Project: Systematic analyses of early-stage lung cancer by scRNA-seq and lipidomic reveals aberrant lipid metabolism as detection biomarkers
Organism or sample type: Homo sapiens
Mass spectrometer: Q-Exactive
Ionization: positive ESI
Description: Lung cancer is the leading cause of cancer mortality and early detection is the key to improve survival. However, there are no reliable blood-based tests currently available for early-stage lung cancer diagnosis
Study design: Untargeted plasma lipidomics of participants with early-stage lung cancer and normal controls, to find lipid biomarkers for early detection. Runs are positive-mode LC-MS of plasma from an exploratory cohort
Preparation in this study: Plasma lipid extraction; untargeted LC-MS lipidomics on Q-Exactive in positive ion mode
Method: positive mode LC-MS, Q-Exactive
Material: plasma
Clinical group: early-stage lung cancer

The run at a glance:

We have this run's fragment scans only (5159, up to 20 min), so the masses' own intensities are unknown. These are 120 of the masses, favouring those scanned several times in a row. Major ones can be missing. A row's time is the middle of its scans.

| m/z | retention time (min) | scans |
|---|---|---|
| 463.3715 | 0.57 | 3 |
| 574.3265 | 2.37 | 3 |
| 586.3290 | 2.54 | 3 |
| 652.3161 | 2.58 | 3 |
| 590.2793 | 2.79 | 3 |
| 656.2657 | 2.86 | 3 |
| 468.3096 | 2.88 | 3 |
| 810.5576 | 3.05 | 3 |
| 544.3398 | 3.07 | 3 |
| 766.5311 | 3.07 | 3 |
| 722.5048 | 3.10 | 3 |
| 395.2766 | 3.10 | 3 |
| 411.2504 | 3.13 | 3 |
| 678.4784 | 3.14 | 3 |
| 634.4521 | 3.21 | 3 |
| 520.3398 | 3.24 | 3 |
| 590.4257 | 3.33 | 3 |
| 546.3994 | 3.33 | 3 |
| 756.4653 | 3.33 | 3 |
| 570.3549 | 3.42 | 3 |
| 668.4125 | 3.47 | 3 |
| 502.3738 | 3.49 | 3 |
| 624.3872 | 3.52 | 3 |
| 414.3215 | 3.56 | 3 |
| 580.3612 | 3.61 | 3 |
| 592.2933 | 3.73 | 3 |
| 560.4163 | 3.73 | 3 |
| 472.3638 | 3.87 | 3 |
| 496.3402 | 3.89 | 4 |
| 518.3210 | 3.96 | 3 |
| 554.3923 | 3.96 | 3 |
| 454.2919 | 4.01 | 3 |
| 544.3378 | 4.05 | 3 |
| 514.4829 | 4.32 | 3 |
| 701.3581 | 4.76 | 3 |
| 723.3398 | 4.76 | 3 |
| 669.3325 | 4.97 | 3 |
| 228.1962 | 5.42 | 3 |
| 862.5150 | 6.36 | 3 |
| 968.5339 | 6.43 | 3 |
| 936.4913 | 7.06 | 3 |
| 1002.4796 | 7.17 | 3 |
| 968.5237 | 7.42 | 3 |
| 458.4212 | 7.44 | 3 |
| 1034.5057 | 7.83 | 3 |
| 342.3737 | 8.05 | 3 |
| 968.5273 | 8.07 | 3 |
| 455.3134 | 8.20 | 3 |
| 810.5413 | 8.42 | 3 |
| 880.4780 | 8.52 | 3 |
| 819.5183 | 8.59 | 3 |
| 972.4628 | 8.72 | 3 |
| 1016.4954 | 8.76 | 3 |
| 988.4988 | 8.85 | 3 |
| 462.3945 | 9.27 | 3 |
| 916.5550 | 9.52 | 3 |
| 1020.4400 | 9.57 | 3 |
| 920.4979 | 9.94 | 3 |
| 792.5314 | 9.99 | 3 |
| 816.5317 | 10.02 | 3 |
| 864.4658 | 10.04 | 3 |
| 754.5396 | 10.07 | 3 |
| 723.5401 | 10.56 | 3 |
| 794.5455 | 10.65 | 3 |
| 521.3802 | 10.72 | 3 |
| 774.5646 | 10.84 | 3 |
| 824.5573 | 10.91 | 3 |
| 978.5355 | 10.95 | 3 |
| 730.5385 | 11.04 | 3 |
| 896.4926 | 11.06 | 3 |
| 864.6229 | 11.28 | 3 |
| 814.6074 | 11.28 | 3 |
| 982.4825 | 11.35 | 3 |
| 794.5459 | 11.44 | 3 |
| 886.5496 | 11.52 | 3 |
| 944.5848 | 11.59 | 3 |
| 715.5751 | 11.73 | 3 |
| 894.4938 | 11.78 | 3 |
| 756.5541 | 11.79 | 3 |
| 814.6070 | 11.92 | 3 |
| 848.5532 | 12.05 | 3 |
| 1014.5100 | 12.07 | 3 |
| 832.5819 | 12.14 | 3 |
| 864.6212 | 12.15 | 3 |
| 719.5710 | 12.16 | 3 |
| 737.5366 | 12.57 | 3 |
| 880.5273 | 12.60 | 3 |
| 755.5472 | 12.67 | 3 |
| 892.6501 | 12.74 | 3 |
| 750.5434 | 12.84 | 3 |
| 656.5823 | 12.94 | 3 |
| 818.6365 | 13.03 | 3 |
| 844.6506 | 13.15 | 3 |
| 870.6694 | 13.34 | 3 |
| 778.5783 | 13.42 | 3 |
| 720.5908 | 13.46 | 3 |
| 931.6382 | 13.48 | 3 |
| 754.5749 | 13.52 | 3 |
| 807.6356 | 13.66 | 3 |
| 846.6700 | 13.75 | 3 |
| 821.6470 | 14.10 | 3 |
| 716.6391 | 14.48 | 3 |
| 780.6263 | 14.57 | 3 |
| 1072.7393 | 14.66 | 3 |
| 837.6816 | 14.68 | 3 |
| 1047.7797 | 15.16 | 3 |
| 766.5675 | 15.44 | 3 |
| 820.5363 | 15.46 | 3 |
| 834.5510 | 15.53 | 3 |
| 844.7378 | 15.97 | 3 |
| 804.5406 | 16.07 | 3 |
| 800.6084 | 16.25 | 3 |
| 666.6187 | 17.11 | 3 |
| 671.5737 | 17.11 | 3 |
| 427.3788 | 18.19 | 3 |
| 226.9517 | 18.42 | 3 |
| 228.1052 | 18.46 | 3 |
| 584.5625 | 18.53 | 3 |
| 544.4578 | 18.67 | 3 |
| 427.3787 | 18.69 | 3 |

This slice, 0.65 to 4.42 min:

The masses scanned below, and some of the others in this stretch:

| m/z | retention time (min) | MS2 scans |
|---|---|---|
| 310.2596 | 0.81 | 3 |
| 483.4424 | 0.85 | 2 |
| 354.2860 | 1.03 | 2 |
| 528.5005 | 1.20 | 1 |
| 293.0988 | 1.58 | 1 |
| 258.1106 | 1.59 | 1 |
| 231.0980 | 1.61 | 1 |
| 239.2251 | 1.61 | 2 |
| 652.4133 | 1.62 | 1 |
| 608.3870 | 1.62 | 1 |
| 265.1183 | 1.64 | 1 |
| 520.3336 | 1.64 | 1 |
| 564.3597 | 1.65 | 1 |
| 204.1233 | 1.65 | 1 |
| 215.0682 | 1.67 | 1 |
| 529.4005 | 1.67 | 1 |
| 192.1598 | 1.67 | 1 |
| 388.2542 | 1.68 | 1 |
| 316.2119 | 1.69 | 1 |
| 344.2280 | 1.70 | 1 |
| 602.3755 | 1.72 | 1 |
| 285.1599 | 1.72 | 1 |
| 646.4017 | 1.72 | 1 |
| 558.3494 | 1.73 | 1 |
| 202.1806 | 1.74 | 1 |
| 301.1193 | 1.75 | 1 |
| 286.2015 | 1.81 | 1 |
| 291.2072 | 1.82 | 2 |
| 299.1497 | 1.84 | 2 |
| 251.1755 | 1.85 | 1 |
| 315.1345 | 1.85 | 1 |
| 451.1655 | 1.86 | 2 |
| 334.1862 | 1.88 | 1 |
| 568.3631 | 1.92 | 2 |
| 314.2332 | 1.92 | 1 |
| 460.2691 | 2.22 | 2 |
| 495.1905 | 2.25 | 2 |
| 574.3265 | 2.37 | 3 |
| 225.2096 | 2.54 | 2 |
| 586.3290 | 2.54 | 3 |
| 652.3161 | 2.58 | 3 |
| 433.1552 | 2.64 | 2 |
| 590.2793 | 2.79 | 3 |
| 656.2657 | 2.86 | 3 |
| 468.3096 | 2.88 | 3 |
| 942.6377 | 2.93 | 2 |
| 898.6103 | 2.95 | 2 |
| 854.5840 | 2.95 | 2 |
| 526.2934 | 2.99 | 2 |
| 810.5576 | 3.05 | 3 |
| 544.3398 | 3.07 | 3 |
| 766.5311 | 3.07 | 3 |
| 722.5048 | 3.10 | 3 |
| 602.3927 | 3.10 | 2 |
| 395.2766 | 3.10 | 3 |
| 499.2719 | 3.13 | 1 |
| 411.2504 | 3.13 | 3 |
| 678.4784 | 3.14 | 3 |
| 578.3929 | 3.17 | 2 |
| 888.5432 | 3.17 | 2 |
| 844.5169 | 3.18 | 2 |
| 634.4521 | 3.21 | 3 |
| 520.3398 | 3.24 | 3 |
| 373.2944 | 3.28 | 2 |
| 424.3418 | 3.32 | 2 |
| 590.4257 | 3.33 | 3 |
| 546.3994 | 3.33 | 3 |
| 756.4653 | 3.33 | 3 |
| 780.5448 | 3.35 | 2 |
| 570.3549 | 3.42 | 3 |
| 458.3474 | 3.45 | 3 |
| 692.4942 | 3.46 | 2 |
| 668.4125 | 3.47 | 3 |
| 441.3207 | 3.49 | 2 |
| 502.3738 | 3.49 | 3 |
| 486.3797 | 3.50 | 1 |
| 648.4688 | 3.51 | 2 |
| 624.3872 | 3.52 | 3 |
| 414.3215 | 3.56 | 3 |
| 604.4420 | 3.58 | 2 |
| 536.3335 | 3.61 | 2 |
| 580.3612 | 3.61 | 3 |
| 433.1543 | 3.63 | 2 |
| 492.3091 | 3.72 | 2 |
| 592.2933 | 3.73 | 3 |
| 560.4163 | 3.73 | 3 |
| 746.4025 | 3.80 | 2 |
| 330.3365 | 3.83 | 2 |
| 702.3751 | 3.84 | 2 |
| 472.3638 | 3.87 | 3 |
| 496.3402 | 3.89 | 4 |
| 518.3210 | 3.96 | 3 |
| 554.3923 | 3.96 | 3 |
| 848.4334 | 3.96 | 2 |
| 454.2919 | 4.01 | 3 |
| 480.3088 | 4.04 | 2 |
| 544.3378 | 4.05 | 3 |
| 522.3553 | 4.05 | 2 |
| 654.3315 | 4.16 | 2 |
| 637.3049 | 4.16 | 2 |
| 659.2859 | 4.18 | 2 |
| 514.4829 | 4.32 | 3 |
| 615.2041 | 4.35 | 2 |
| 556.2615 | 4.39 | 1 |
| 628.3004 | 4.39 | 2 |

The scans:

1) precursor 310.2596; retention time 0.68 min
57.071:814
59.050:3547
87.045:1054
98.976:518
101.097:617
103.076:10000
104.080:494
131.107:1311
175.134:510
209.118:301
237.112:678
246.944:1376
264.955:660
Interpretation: Ion C15H36NO5+, likely [M+NH4]+ of C15H32O5; structure open. (p = 0.96). Likely class: Organooxygen compounds.
Structure candidates for C15H32O5 [M+NH4]+, most likely first:
  CCCCOCCOCCOCOCCOCCCC (in silico) 19%
  not listed 81%
Fragment ions:
  57.071 C4H9+
  59.050 C3H7O+
  87.045 C4H7O2+
  101.097 C6H13O+
  103.076 C5H11O2+
  131.107 C7H15O2+

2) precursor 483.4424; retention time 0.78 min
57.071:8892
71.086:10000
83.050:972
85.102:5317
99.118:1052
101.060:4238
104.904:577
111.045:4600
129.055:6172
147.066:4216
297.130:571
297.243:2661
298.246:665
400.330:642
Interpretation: Ion C30H59O4+, likely [M+H]+ of C30H58O4; structure open. (p = 0.97). Likely class: Fatty Acyls.
Structure candidates for C30H58O4 [M+H]+, most likely first:
  bis(10-methylundecyl) hexanedioate, CC(C)CCCCCCCCCOC(=O)CCCCC(=O)OCCCCCCCCCC(C)C 24%
  didodecyl hexanedioate, CCCCCCCCCCCCOC(=O)CCCCC(=O)OCCCCCCCCCCCC 9%
  bis(2-ethyldecyl) hexanedioate, CCCCCCCCC(CC)COC(=O)CCCCC(=O)OCC(CC)CCCCCCCC 5%
  bis(2-butyloctyl) hexanedioate, CCCCCCC(CCCC)COC(=O)CCCCC(=O)OCC(CCCC)CCCCCC 4%
  not listed 58%
Fragment ions:
  57.071 C4H9+
  71.086 C5H11+
  83.050 C5H7O+
  85.102 C6H13+
  99.118 C7H15+
  101.060 C5H9O2+
  111.045 C6H7O2+
  129.055 C6H9O3+
  147.066 C6H11O4+
  297.243 C18H33O3+

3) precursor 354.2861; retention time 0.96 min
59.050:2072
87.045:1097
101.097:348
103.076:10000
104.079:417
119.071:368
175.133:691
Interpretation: Ion C17H40NO6+, likely [M+NH4]+ of C17H36O6; structure open. (p = 0.95).
Structure candidates for C17H36O6 [M+NH4]+, most likely first:
  CCCCOCCOCCOCOCCOCCOCCCC 42%
  not listed 58%
Fragment ions:
  59.050 C3H7O+
  87.045 C4H7O2+
  103.076 C5H11O2+
  175.133 C9H19O3+

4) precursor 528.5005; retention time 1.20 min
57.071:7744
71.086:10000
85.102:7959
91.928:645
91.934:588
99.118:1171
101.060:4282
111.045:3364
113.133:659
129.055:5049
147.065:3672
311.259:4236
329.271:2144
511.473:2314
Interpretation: Ion C32H66NO4+, likely [M+NH4]+ of C32H62O4; structure open. (p = 0.99). Likely class: Fatty Acyls.
Structure candidates for C32H62O4 [M+NH4]+, most likely first:
  bis(11-methyldodecyl) hexanedioate, CC(C)CCCCCCCCCCOC(=O)CCCCC(=O)OCCCCCCCCCCC(C)C 23%
  ditridecyl hexanedioate, CCCCCCCCCCCCCOC(=O)CCCCC(=O)OCCCCCCCCCCCCC 6%
  bis(3-butylnonyl) hexanedioate, CCCCCCC(CCCC)CCOC(=O)CCCCC(=O)OCCC(CCCC)CCCCCC 5%
  not listed 66%
Fragment ions:
  57.071 C4H9+
  71.086 C5H11+
  85.102 C6H13+
  99.118 C7H15+
  101.060 C5H9O2+
  111.045 C6H7O2+
  113.133 C8H17+
  129.055 C6H9O3+
  147.065 C6H11O4+
  329.271 C19H37O4+
  511.473 C32H63O4+ (NH3 lost)

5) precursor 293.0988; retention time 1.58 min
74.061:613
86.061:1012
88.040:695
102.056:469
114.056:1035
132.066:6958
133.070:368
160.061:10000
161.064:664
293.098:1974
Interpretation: [M+H]+ of EDTA (C10H16N2O8); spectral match. O=C(O)CN(CCN(CC(=O)O)CC(=O)O)CC(=O)O. Belongs to Carboxylic acids and derivatives.
Fragment ions:
  74.061 C3H8NO+
  86.061 C4H8NO+
  88.040 C3H6NO2+
  102.056 C4H8NO2+
  114.056 C5H8NO2+
  132.066 C5H10NO3+
  160.061 C6H10NO4+ (*CCN(CC(=O)O)CC(=O)O)
  293.098 precursor

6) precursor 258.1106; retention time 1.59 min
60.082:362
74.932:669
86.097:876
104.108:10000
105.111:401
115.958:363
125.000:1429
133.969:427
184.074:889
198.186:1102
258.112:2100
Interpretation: C8H21NO6P, seen as [M]+. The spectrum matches Glycero-3-phosphocholine, C[N+](C)(C)CCOP(=O)(O)OCC(O)CO (MSI level 2).
Fragment ions:
  60.082 C3H10N+
  86.097 C5H12N+
  104.108 C5H14NO+
  125.000 C2H6O4P+
  184.074 C5H15NO4P+ (C3H6O2 lost)
  258.112 precursor

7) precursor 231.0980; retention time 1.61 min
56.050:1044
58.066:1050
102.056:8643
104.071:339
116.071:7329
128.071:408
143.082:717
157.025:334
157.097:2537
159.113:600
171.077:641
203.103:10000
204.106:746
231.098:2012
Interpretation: Ion C9H15N2O5+, likely [M+H]+ of C9H14N2O5; structure open. (p = 0.93). Likely class: Carboxylic acids and derivatives.
Fragment ions:
  56.050 C3H6N+
  58.066 C3H8N+
  102.056 C4H8NO2+
  116.071 C5H10NO2+
  128.071 C6H10NO2+
  143.082 C6H11N2O2+ (C3H4O3 lost)
  157.097 C7H13N2O2+ (C2H2O3 lost)
  159.113 C7H15N2O2+ (C2O3 lost)
  171.077 C7H11N2O3+ (C2H4O2 lost)
  203.103 C8H15N2O4+ (CO lost)
  231.098 precursor

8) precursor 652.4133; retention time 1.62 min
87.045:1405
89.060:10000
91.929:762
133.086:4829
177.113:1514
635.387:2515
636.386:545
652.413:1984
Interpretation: Formula C28H58O15, ion [M+NH4]+. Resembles HO-PEG14-OH (OCCOCCOCCOCCOCCOCCOCCOCCOCCOCCOCCOCCOCCOCCO) but not peak for peak; possibly an isomer.
Fragment ions:
  87.045 C4H7O2+
  89.060 C4H9O2+
  133.086 C6H13O3+
  177.113 C8H17O4+
  635.387 C28H59O15+ (NH3 lost)
  636.386 C27H58NO15+ (CH4 lost)
  652.413 precursor

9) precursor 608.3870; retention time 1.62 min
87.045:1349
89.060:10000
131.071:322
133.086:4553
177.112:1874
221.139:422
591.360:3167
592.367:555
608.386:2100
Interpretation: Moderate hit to HO-PEG13-OH, OCCOCCOCCOCCOCCOCCOCCOCCOCCOCCOCCOCCOCCO; C26H54O14 as [M+NH4]+. The formula is firmer than the structure.
Fragment ions:
  87.045 C4H7O2+
  89.060 C4H9O2+
  133.086 C6H13O3+
  177.112 C8H17O4+
  221.139 C10H21O5+
  608.386 precursor

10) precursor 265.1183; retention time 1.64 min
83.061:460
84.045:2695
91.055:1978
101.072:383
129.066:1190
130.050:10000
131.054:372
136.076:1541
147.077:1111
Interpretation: C13H16N2O4, seen as [M+H]+. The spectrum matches Phenylacetylglutamine, NC(=O)CCC(NC(=O)Cc1ccccc1)C(=O)O (MSI level 2).
Fragment ions:
  83.061 C4H7N2+
  84.045 C4H6NO+
  91.055 C7H7+ benzyl/tropylium
  101.072 C4H9N2O+
  129.066 C5H9N2O2+
  130.050 C5H8NO3+ (*C(CCC(N)=O)C(=O)O)
  136.076 C8H10NO+ (*NC(=O)Cc1ccccc1)
  147.077 C5H11N2O3+ (*NC(CCC(N)=O)C(=O)O)

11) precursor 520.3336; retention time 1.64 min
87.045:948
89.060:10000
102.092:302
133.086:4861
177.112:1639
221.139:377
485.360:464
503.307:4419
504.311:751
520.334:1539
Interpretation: C22H46O12, [M+NH4]+: undecaethylene glycol or an isomer (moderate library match). OCCOCCOCCOCCOCCOCCOCCOCCOCCOCCOCCO. (Organic oxygen compounds > Organooxygen compounds).
Fragment ions:
  87.045 C4H7O2+
  89.060 C4H9O2+
  133.086 C6H13O3+
  177.112 C8H17O4+
  221.139 C10H21O5+
  503.307 C22H47O12+ (NH3 lost)
  520.334 precursor

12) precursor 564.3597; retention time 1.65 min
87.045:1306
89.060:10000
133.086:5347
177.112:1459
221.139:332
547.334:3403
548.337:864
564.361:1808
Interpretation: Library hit: dodecaethylene glycol; C24H50O13; [M+NH4]+; OCCOCCOCCOCCOCCOCCOCCOCCOCCOCCOCCOCCO. Belongs to Organic oxygen compounds / Organooxygen compounds.
Fragment ions:
  87.045 C4H7O2+
  89.060 C4H9O2+ (*CCOCCO)
  133.086 C6H13O3+ (*CCOCCOCCO)
  177.112 C8H17O4+ (*CCOCCOCCOCCO)
  221.139 C10H21O5+ (*CCOCCOCCOCCOCCO)
  547.334 C24H51O13+ (NH3 lost)
  564.361 precursor

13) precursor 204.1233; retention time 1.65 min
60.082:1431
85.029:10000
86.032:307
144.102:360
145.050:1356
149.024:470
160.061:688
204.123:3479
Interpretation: C9H18NO4, seen as [M]+. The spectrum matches Acetylcarnitine, CC(=O)OC(CC(=O)O)C[N+](C)(C)C (MSI level 2). In shorthand, CAR 2:0. A positional isomer or stereoisomer could give the same spectrum.
Fragment ions:
  60.082 C3H10N+ protonated trimethylamine
  85.029 C4H5O2+ acylcarnitine marker
  144.102 C7H14NO2+ (C2H4O2 lost)
  145.050 C6H9O4+ (*CC(CC(=O)O)OC(C)=O)
  204.123 precursor

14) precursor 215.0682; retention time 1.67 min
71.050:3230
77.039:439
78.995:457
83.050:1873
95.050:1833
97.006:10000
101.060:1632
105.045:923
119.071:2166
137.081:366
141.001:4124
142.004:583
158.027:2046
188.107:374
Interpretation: Ion C6H16O6P+, likely [M+H]+ of C6H15O6P; structure open. (p = 0.98). Likely class: Organic phosphonic acids and derivatives.
Structure candidates for C6H15O6P [M+H]+, most likely first:
  CP(=O)(O)OCC(CO)(CO)CO (in silico) 19%
  CC(O)(CO)C(O)COP(C)(=O)O 3%
  not listed 78%
Fragment ions:
  71.050 C4H7O+
  77.039 C6H5+
  83.050 C5H7O+
  95.050 C6H7O+
  97.006 CH6O3P+
  101.060 C5H9O2+
  119.071 C5H11O3+ (CH5O3P lost)

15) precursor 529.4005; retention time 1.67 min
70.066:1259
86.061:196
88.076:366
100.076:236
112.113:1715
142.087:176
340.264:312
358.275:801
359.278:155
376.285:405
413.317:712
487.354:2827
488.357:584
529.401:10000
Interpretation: Level 2: Rocuronium | C32H53N2O4 | [M]+ | C=CC[N+]1(C2CC3C4CCC5CC(O)C(N6CCOCC6)CC5(C)C4CCC3(C)C2OC(C)=O)CCCC1. Class: Steroids and steroid derivatives.
Fragment ions:
  70.066 C4H8N+ pyrrolinium (proline/pyrrolidine immonium)
  86.061 C4H8NO+ (*N1CCOCC1)
  88.076 C4H10NO+ (*N1CCOCC1)
  100.076 C5H10NO+ methylene-morpholinium
  112.113 C7H14N+
  142.087 C7H12NO2+
  340.264 C23H34NO+
  358.275 C23H36NO2+
  376.285 C23H38NO3+
  413.317 C26H41N2O2+
  487.354 C29H47N2O4+ (C3H6 lost)
  529.401 precursor

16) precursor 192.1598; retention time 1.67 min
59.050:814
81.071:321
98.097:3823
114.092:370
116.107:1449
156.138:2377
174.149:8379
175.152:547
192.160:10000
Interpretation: C9H21NO3, seen as [M+H]+. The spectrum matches Triisopropanolamine, CC(O)CN(CC(C)O)CC(C)O (MSI level 2). A positional isomer or stereoisomer could give the same spectrum.
Fragment ions:
  59.050 C3H7O+
  81.071 C6H9+
  98.097 C6H12N+
  114.092 C6H12NO+
  116.107 C6H14NO+ (C3H8O2 lost)
  156.138 C9H18NO+ (2 H2O lost)
  174.149 C9H20NO2+ (H2O lost)
  192.160 precursor

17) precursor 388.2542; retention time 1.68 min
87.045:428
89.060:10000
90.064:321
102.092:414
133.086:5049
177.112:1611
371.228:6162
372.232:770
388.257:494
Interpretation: Best structure, with high confidence: Octaethylene glycol, OCCOCCOCCOCCOCCOCCOCCOCCO (C16H34O9, [M+NH4]+). (p = 0.91). Likely class: Organooxygen compounds.
Structure candidates for C16H34O9 [M+NH4]+, most likely first:
  Octaethylene glycol, OCCOCCOCCOCCOCCOCCOCCOCCO 91%
  not listed 9%
Fragment ions:
  87.045 C4H7O2+
  89.060 C4H9O2+ (*CCOCCO)
  133.086 C6H13O3+ (*CCOCCOCCO)
  177.112 C8H17O4+ (*CCOCCOCCOCCO)
  371.228 C16H35O9+ (NH3 lost)
  388.257 precursor

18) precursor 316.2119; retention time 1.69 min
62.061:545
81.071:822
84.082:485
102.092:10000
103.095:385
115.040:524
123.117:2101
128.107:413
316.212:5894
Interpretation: Ion C16H30NO5+, likely [M+H]+ of C16H29NO5; structure open. (p = 0.91). Likely class: Fatty Acyls.
Structure candidates for C16H29NO5 [M+H]+, most likely first:
  COC(=O)CCC(=O)OCCN1C(C)(C)CC(O)CC1(C)C 11%
  CC1(C)CC(OC(=O)CCCC(=O)O)CC(C)(C)N1CCO (in silico) 3%
  COC(=O)CCC(=O)OC1CC(C)(C)N(CCO)C(C)(C)C1 (in silico) 3%
  not listed 83%
Fragment ions:
  62.061 C2H8NO+
  81.071 C6H9+
  84.082 C5H10N+
  102.092 C5H12NO+
  115.040 C5H7O3+
  123.117 C9H15+
  128.107 C7H14NO+
  316.212 precursor

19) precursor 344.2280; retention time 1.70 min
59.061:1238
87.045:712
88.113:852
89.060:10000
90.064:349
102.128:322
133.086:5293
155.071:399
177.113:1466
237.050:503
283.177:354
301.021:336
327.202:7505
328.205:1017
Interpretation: Best structure, with high confidence: heptaethylene glycol, OCCOCCOCCOCCOCCOCCOCCO (C14H30O8, [M+NH4]+). (p = 0.94). Likely class: Organooxygen compounds.
Structure candidates for C14H30O8 [M+NH4]+, most likely first:
  heptaethylene glycol, OCCOCCOCCOCCOCCOCCOCCO 94%
  not listed 6%
Fragment ions:
  87.045 C4H7O2+
  89.060 C4H9O2+ (*CCOCCO)
  133.086 C6H13O3+ (*CCOCCOCCO)
  177.113 C8H17O4+ (*CCOCCOCCOCCO)
  327.202 C14H31O8+ (NH3 lost)

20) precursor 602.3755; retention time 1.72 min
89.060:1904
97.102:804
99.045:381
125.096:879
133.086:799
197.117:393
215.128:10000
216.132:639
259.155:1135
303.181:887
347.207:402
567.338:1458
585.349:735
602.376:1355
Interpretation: Ion C27H56NO13+, likely [M+NH4]+ of C27H52O13; structure open. (p = 0.98).
Structure candidates for C27H52O13 [M+NH4]+, most likely first:
  O=C(O)CCCCCCCC(=O)OCCOCCOCCOCCOCCOCCOCCOCCOCCO (in silico) 15%
  O=C(CCCCCCCC(=O)OCCOCCOCCOCCOCCO)OCCOCCOCCOCCO (in silico) 7%
  not listed 78%
Fragment ions:
  89.060 C4H9O2+
  97.102 C7H13+
  125.096 C8H13O+
  133.086 C6H13O3+
  215.128 C11H19O4+
  259.155 C13H23O5+
  303.181 C15H27O6+
  567.338 C27H51O12+ (H2O + NH3 lost)
  585.349 C27H53O13+ (NH3 lost)
  602.376 precursor

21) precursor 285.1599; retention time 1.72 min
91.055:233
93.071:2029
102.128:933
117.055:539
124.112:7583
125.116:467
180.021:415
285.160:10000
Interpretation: [M+H]+ of tropisetron (C17H20N2O2); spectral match. CN1C2CCC1CC(OC(=O)c1c[nH]c3ccccc13)C2. Belongs to Organoheterocyclic compounds > Indoles and derivatives.
Fragment ions:
  91.055 C7H7+
  93.071 C7H9+
  124.112 C8H14N+
  285.160 precursor

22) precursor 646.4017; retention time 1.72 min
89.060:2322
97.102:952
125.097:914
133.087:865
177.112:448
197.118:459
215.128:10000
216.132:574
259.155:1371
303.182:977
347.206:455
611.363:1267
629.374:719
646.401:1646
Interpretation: Ion C29H60NO14+, likely [M+NH4]+ of C29H56O14; structure open. (p = 0.98).
Structure candidates for C29H56O14 [M+NH4]+, most likely first:
  O=C(O)CCCCCCCC(=O)OCCOCCOCCOCCOCCOCCOCCOCCOCCOCCO (in silico) 16%
  not listed 84%
Fragment ions:
  89.060 C4H9O2+
  97.102 C7H13+
  125.097 C8H13O+
  133.087 C6H13O3+
  177.112 C8H17O4+
  197.118 C11H17O3+
  215.128 C11H19O4+
  259.155 C13H23O5+
  303.182 C15H27O6+
  347.206 C17H31O7+
  611.363 C29H55O13+ (H2O + NH3 lost)
  629.374 C29H57O14+ (NH3 lost)
  646.401 precursor

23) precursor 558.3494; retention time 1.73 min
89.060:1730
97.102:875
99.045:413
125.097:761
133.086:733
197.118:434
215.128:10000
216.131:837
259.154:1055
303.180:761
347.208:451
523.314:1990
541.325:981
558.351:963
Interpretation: Ion C25H52NO12+, likely [M+NH4]+ of C25H48O12; structure open. (p = 0.98).
Structure candidates for C25H48O12 [M+NH4]+, most likely first:
  O=C(O)CCCCCCCC(=O)OCCOCCOCCOCCOCCOCCOCCOCCO (in silico) 13%
  O=C(CCCCCCCC(=O)OCCOCCOCCOCCO)OCCOCCOCCOCCO (in silico) 9%
  not listed 78%
Fragment ions:
  89.060 C4H9O2+
  97.102 C7H13+
  99.045 C5H7O2+
  125.097 C8H13O+
  133.086 C6H13O3+
  197.118 C11H17O3+
  215.128 C11H19O4+
  259.154 C13H23O5+
  303.180 C15H27O6+
  523.314 C25H47O11+ (H2O + NH3 lost)
  541.325 C25H49O12+ (NH3 lost)
  558.351 precursor

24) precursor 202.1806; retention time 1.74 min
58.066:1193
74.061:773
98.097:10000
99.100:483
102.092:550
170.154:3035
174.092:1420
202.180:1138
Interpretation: Ion C11H24NO2+, likely [M+H]+ of C11H23NO2; structure open. (p = 0.97).
Fragment ions:
  58.066 C3H8N+
  74.061 C3H8NO+
  98.097 C6H12N+
  102.092 C5H12NO+
  170.154 C10H20NO+ (CH4O lost)
  202.180 precursor

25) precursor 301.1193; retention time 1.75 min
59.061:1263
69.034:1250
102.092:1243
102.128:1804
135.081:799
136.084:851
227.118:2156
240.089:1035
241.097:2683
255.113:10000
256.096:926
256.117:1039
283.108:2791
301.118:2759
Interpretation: Ion C16H17N2O4+, likely [M+H]+ of C16H16N2O4; structure open. (p = 0.82).
Fragment ions:
  59.061 C2H7N2+
  69.034 C4H5O+
  135.081 C9H11O+
  227.118 C14H15N2O+ (C2H2O3 lost)
  240.089 C14H12N2O2+•
  241.097 C14H13N2O2+ (C2H4O2 lost)
  255.113 C15H15N2O2+ (CH2O2 lost)
  256.096 C15H14NO3+ (CH3NO lost)
  283.108 C16H15N2O3+ (H2O lost)
  301.118 precursor

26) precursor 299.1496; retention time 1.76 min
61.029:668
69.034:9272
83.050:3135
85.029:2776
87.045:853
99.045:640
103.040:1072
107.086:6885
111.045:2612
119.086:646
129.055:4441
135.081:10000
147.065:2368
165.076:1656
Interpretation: Ion C15H23O6+, likely [M+H]+ of C15H22O6; structure open. (p = 0.98).
Structure candidates for C15H22O6 [M+H]+, most likely first:
  Cc1ccc(C2OCC(O)C(C(O)C(O)CO)O2)cc1C 14%
  Cc1ccc(C2OC(CO)C(O)C(C(O)CO)O2)cc1C 11%
  Cc1ccc(C2OCC(O)C(C(O)C(O)CO)O2)c(C)c1 5%
  not listed 70%
Fragment ions:
  61.029 C2H5O2+
  69.034 C4H5O+
  83.050 C5H7O+
  85.029 C4H5O2+
  87.045 C4H7O2+
  99.045 C5H7O2+
  103.040 C4H7O3+
  107.086 C8H11+
  111.045 C6H7O2+
  119.086 C9H11+
  129.055 C6H9O3+
  135.081 C9H11O+
  147.065 C6H11O4+
  165.076 C6H13O5+

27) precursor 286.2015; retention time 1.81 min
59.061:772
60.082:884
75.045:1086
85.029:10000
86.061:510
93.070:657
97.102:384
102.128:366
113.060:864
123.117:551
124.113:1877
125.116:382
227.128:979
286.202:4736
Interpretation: acylcarnitine; CAR 8:1; C15H27NO4; [M+H]+. The chain is known only by its carbons and double bonds.
Fragment ions:
  60.082 C3H10N+
  75.045 C3H7O2+
  85.029 C4H5O2+
  86.061 C4H8NO+
  93.070 C7H9+
  113.060 C6H9O2+
  123.117 C9H15+
  124.113 C8H14N+
  227.128 C12H19O4+ (C3H9N lost)
  286.202 precursor

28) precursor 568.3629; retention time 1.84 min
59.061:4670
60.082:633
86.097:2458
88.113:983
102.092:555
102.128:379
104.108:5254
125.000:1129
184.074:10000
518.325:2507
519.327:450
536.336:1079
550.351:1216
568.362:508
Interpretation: Ion C27H55NO9P+, likely [M+H]+ of C27H54NO9P; structure open. (p = 0.99). Likely class: Glycerophospholipids.
Structure candidates for C27H54NO9P [M+H]+, most likely first:
  COC(=O)CCCCCCCCCCCCCCCCC(=O)OCC(O)COP(=O)([O-])OCC[N+](C)(C)C (in silico) 14%
  not listed 86%
Fragment ions:
  60.082 C3H10N+
  86.097 C5H12N+
  88.113 C5H14N+
  102.092 C5H12NO+
  104.108 C5H14NO+
  125.000 C2H6O4P+
  184.074 C5H15NO4P+
  518.325 C26H49NO7P+
  536.336 C26H51NO8P+ (CH4O lost)
  550.351 C27H53NO8P+ (H2O lost)
  568.362 precursor

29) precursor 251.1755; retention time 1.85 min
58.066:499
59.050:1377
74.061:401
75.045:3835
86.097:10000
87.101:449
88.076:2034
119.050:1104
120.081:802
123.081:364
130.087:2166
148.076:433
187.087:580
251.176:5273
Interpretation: Formula C14H22N2O2, ion [M+H]+. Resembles Lidocaine-N-Oxide (CC[N+]([O-])(CC)CC(=O)Nc1c(C)cccc1C) but not peak for peak; possibly an isomer. Compound class: Organic acids and derivatives > Carboxylic acids and derivatives.
Fragment ions:
  58.066 C3H8N+
  74.061 C3H8NO+
  86.097 C5H12N+
  88.076 C4H10NO+
  120.081 C8H10N+
  123.081 C8H11O+
  130.087 C6H12NO2+
  148.076 C9H10NO+
  251.176 precursor

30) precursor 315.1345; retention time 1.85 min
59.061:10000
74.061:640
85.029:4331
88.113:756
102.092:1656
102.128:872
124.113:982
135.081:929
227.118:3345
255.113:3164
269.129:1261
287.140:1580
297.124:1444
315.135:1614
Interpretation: Composition C17H19N2O4+; not identified further. (p = 0.99).
Fragment ions:
  59.061 C2H7N2+
  74.061 C3H8NO+
  85.029 C4H5O2+
  102.092 C5H12NO+
  124.113 C8H14N+
  135.081 C9H11O+
  227.118 C14H15N2O+ (C3H4O3 lost)
  255.113 C15H15N2O2+ (C2H4O2 lost)
  269.129 C16H17N2O2+ (CH2O2 lost)
  287.140 C16H19N2O3+ (CO lost)
  297.124 C17H17N2O3+ (H2O lost)
  315.135 precursor

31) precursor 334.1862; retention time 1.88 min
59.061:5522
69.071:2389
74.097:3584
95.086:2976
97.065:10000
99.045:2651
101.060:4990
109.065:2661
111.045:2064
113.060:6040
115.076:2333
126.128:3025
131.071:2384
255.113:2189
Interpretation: Composition C15H28NO7+; not identified further. (p = 0.98).
Fragment ions:
  69.071 C5H9+
  95.086 C7H11+
  97.065 C6H9O+
  99.045 C5H7O2+
  101.060 C5H9O2+
  109.065 C7H9O+
  111.045 C6H7O2+
  113.060 C6H9O2+
  115.076 C6H11O2+
  131.071 C6H11O3+
  255.113 C12H17NO5+•

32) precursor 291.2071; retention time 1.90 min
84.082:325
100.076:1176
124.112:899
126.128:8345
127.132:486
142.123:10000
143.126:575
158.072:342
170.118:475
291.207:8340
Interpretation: Ion C17H27N2O2+, likely [M+H]+ of C17H26N2O2; structure open. (p = 0.84).
Structure candidates for C17H26N2O2 [M+H]+, most likely first:
  3-Hydroxy Ropivacaine, CCCN1CCCCC1C(=O)Nc1c(C)ccc(O)c1C 9%
  CCC[N+]1([O-])CCCCC1C(=O)Nc1c(C)cccc1C (in silico) 4%
  not listed 87%
Fragment ions:
  100.076 C5H10NO+
  124.112 C8H14N+
  126.128 C8H16N+
  142.123 C8H16NO+
  170.118 C9H16NO2+
  291.207 precursor

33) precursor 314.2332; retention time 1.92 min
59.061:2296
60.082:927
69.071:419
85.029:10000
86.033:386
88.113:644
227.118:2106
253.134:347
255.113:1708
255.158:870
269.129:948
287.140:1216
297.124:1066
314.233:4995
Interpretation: Composition C17H32NO4+; not identified further. (p = 1.00). Likely class: Fatty Acyls.
Fragment ions:
  60.082 C3H10N+
  69.071 C5H9+
  85.029 C4H5O2+
  88.113 C5H14N+
  314.233 precursor

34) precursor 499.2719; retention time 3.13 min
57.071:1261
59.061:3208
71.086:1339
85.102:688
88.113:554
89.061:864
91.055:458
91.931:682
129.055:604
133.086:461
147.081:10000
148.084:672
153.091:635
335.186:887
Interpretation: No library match. No confident formula. By mass alone: 89.061 C4H9O2+, 88.113 C5H14N+, 85.102 C6H13+, 71.086 C5H11+, 59.061 C2H7N2+, 57.071 C4H9+.

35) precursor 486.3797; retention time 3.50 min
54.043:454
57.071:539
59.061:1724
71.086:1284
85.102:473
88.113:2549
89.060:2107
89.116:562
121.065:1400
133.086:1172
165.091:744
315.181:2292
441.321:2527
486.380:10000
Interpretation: Composition C27H52NO6+; not identified further. (p = 0.91).
Fragment ions:
  57.071 C4H9+
  71.086 C5H11+
  85.102 C6H13+
  121.065 C8H9O+
  165.091 C10H13O2+
  315.181 C16H27O6+
  441.321 C25H45O6+ (C2H7N lost)
  486.380 precursor

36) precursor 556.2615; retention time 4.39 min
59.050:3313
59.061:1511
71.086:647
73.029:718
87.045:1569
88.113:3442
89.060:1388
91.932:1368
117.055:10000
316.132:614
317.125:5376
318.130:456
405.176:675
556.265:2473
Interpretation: Composition C23H42NO14+; not identified further. (p = 0.91). Likely class: Carboxylic acids and derivatives.
Fragment ions:
  59.050 C3H7O+
  71.086 C5H11+
  73.029 C3H5O2+
  87.045 C4H7O2+
  89.060 C4H9O2+
  117.055 C5H9O3+
  317.125 C14H21O8+
  405.176 C18H29O10+
  556.265 precursor

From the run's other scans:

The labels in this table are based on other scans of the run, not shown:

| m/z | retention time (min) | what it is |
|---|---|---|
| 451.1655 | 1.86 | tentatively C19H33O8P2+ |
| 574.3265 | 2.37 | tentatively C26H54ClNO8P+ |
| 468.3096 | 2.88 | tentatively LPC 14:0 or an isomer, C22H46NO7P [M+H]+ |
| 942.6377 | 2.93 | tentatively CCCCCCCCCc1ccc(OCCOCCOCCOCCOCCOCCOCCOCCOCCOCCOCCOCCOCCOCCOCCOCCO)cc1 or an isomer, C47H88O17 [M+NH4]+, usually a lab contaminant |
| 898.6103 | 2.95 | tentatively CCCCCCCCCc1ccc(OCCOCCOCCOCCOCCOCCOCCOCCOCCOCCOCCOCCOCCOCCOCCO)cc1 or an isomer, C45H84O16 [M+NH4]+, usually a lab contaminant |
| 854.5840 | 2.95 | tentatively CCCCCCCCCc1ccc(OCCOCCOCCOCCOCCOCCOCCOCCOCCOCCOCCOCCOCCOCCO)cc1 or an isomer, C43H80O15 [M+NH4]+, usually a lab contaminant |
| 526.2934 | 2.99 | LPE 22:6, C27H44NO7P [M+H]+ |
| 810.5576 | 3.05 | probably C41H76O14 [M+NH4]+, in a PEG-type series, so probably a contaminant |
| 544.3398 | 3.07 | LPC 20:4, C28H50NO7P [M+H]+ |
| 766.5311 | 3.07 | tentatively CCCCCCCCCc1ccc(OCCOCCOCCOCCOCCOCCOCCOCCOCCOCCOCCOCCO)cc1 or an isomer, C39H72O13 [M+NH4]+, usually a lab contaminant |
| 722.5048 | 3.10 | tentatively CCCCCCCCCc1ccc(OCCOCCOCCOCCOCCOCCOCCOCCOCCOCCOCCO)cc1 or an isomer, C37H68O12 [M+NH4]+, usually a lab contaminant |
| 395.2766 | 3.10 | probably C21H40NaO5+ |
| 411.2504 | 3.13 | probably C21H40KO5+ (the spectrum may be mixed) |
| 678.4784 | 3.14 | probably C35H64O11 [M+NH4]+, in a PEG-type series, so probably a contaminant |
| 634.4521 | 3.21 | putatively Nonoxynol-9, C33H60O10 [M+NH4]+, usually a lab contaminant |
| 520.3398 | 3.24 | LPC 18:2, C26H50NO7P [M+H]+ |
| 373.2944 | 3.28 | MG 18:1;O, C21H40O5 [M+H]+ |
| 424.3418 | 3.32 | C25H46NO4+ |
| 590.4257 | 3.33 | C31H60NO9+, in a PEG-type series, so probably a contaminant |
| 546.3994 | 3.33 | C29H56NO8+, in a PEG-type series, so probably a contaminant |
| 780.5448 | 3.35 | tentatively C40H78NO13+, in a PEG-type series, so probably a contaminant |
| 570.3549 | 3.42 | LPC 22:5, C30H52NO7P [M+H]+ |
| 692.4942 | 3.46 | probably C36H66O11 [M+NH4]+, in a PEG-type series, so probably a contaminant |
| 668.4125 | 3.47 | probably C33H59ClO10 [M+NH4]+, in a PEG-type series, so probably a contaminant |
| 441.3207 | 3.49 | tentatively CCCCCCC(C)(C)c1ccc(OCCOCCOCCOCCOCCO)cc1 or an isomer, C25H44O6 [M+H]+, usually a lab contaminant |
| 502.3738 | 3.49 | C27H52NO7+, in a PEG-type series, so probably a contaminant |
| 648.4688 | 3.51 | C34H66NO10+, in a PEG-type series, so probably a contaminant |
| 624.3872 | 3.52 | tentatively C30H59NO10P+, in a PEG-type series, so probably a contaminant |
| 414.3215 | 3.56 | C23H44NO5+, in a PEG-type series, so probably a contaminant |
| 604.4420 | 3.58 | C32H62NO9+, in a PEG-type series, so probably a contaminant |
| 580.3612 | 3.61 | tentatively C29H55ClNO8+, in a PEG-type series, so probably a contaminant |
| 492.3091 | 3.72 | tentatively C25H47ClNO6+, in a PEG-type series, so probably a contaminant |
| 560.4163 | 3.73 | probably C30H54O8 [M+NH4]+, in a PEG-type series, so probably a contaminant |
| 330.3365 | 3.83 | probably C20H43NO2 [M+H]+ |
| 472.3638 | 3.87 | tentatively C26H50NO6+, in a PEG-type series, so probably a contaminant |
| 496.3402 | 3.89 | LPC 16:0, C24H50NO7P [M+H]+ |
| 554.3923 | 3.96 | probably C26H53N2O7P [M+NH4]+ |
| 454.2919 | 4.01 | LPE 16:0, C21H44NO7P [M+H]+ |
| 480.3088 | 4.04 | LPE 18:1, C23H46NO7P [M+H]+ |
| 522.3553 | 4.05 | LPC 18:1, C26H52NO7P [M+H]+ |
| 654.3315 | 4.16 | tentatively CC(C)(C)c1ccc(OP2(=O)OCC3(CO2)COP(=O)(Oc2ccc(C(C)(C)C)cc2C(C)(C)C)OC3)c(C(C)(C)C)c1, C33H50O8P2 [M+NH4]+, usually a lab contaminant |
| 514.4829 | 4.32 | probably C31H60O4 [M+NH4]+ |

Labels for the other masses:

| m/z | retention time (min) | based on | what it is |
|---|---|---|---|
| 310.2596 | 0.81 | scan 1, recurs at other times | probably C15H32O5 [M+NH4]+ (perhaps background, or a peak's tail) |
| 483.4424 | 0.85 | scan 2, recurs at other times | probably C30H58O4 [M+H]+ (perhaps background, or a peak's tail) |
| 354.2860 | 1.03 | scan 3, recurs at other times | probably C17H36O6 [M+NH4]+ (perhaps background, or a peak's tail) |
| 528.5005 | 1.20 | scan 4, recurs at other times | probably C32H62O4 [M+NH4]+ (perhaps background, or a peak's tail) |
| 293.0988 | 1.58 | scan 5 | putatively EDTA, C10H16N2O8 [M+H]+, usually a lab contaminant |
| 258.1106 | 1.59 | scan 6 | putatively Glycero-3-phosphocholine, C8H21NO6P [M]+ |
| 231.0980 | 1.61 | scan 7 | probably C9H14N2O5 [M+H]+ |
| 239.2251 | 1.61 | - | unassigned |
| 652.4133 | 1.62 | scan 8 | tentatively HO-PEG14-OH or an isomer, C28H58O15 [M+NH4]+, usually a lab contaminant |
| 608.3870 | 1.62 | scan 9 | tentatively HO-PEG13-OH or an isomer, C26H54O14 [M+NH4]+, usually a lab contaminant |
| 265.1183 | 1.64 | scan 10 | putatively Phenylacetylglutamine, C13H16N2O4 [M+H]+ |
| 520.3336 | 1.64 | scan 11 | tentatively undecaethylene glycol or an isomer, C22H46O12 [M+NH4]+, usually a lab contaminant |
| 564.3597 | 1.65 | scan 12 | putatively dodecaethylene glycol, C24H50O13 [M+NH4]+, usually a lab contaminant |
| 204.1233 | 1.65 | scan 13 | putatively Acetylcarnitine, C9H18NO4 [M]+ |
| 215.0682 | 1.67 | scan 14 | probably C6H15O6P [M+H]+ |
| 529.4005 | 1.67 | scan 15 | putatively Rocuronium, C32H53N2O4 [M]+ |
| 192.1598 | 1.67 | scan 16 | putatively Triisopropanolamine, C9H21NO3 [M+H]+, usually a lab contaminant |
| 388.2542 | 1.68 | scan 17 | Octaethylene glycol, C16H34O9 [M+NH4]+, usually a lab contaminant |
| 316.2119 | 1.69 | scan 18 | probably C16H29NO5 [M+H]+ |
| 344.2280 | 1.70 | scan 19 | heptaethylene glycol, C14H30O8 [M+NH4]+, usually a lab contaminant |
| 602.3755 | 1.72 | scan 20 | probably C27H52O13 [M+NH4]+ |
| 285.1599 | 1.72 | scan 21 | putatively tropisetron, C17H20N2O2 [M+H]+ |
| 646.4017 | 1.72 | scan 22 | probably C29H56O14 [M+NH4]+ |
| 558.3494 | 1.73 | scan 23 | probably C25H48O12 [M+NH4]+ |
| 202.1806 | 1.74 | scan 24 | probably C11H23NO2 [M+H]+ |
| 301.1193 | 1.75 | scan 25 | probably C16H16N2O4 [M+H]+ |
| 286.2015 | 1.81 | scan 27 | CAR 8:1, C15H27NO4 [M+H]+ |
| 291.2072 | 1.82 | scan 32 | probably C17H26N2O2 [M+H]+ |
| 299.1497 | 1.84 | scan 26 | probably C15H22O6 [M+H]+ |
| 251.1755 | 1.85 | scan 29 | tentatively Lidocaine-N-Oxide or an isomer, C14H22N2O2 [M+H]+ |
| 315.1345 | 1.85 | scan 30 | C17H19N2O4+ |
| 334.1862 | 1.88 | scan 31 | C15H28NO7+ |
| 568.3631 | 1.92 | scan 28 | probably C27H54NO9P [M+H]+ |
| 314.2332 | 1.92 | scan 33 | C17H32NO4+ |
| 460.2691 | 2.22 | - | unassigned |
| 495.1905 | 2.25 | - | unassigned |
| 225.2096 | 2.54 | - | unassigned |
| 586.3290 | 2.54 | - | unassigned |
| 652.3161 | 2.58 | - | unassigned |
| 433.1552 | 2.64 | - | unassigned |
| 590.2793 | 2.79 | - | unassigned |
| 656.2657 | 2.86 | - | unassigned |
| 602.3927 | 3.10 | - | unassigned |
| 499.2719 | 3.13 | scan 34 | unassigned |
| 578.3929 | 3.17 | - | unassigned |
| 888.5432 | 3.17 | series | probably an ethoxylated polymer, in a series 44.026 Da apart in neutral mass |
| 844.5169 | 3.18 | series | probably an ethoxylated polymer, in a series 44.026 Da apart in neutral mass |
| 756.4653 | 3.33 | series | probably an ethoxylated polymer, in a series 44.026 Da apart in neutral mass |
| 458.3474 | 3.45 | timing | probably [M+NH4]+ of the molecule that gives 441.3207 (tentatively CCCCCCC(C)(C)c1ccc(OCCOCCOCCOCCOCCO)cc1 or an isomer), usually a lab contaminant |
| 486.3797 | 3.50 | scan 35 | C27H52NO6+ |
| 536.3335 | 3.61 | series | probably an ethoxylated polymer, in a series 44.026 Da apart in neutral mass |
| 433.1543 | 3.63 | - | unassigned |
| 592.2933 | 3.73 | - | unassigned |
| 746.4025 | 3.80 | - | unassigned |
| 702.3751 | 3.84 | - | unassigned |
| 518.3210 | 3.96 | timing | probably [M+Na]+ of the molecule that gives 496.3402 (LPC 16:0) |
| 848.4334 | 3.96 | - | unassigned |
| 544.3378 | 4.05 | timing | probably [M+Na]+ of the molecule that gives 522.3553 (LPC 18:1) |
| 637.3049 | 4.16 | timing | probably [M+H]+ of the molecule that gives 654.3315 (C33H50O8P2), usually a lab contaminant |
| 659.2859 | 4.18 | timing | probably [M+Na]+ of the molecule that gives 654.3315 (C33H50O8P2), usually a lab contaminant |
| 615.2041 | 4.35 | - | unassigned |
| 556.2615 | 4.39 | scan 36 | C23H42NO14+ |
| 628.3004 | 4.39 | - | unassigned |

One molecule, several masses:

- At 3.49 min, 2 masses probably come from one molecule, tentatively CCCCCCC(C)(C)c1ccc(OCCOCCOCCOCCOCCO)cc1 or an isomer (C25H44O6), usually a lab contaminant: 441.3207 [M+H]+ and 458.3474 [M+NH4]+.
- At 3.89 min, 2 masses probably come from one molecule, LPC 16:0 (C24H50NO7P): 496.3402 [M+H]+ and 518.3210 [M+Na]+.
- At 4.05 min, 2 masses probably come from one molecule, LPC 18:1 (C26H52NO7P): 522.3553 [M+H]+ and 544.3378 [M+Na]+.
- At 4.16 min, 3 masses probably come from one molecule, tentatively CC(C)(C)c1ccc(OP2(=O)OCC3(CO2)COP(=O)(Oc2ccc(C(C)(C)C)cc2C(C)(C)C)OC3)c(C(C)(C)C)c1 (C33H50O8P2), usually a lab contaminant: 654.3315 [M+NH4]+, 637.3049 [M+H]+ and 659.2859 [M+Na]+.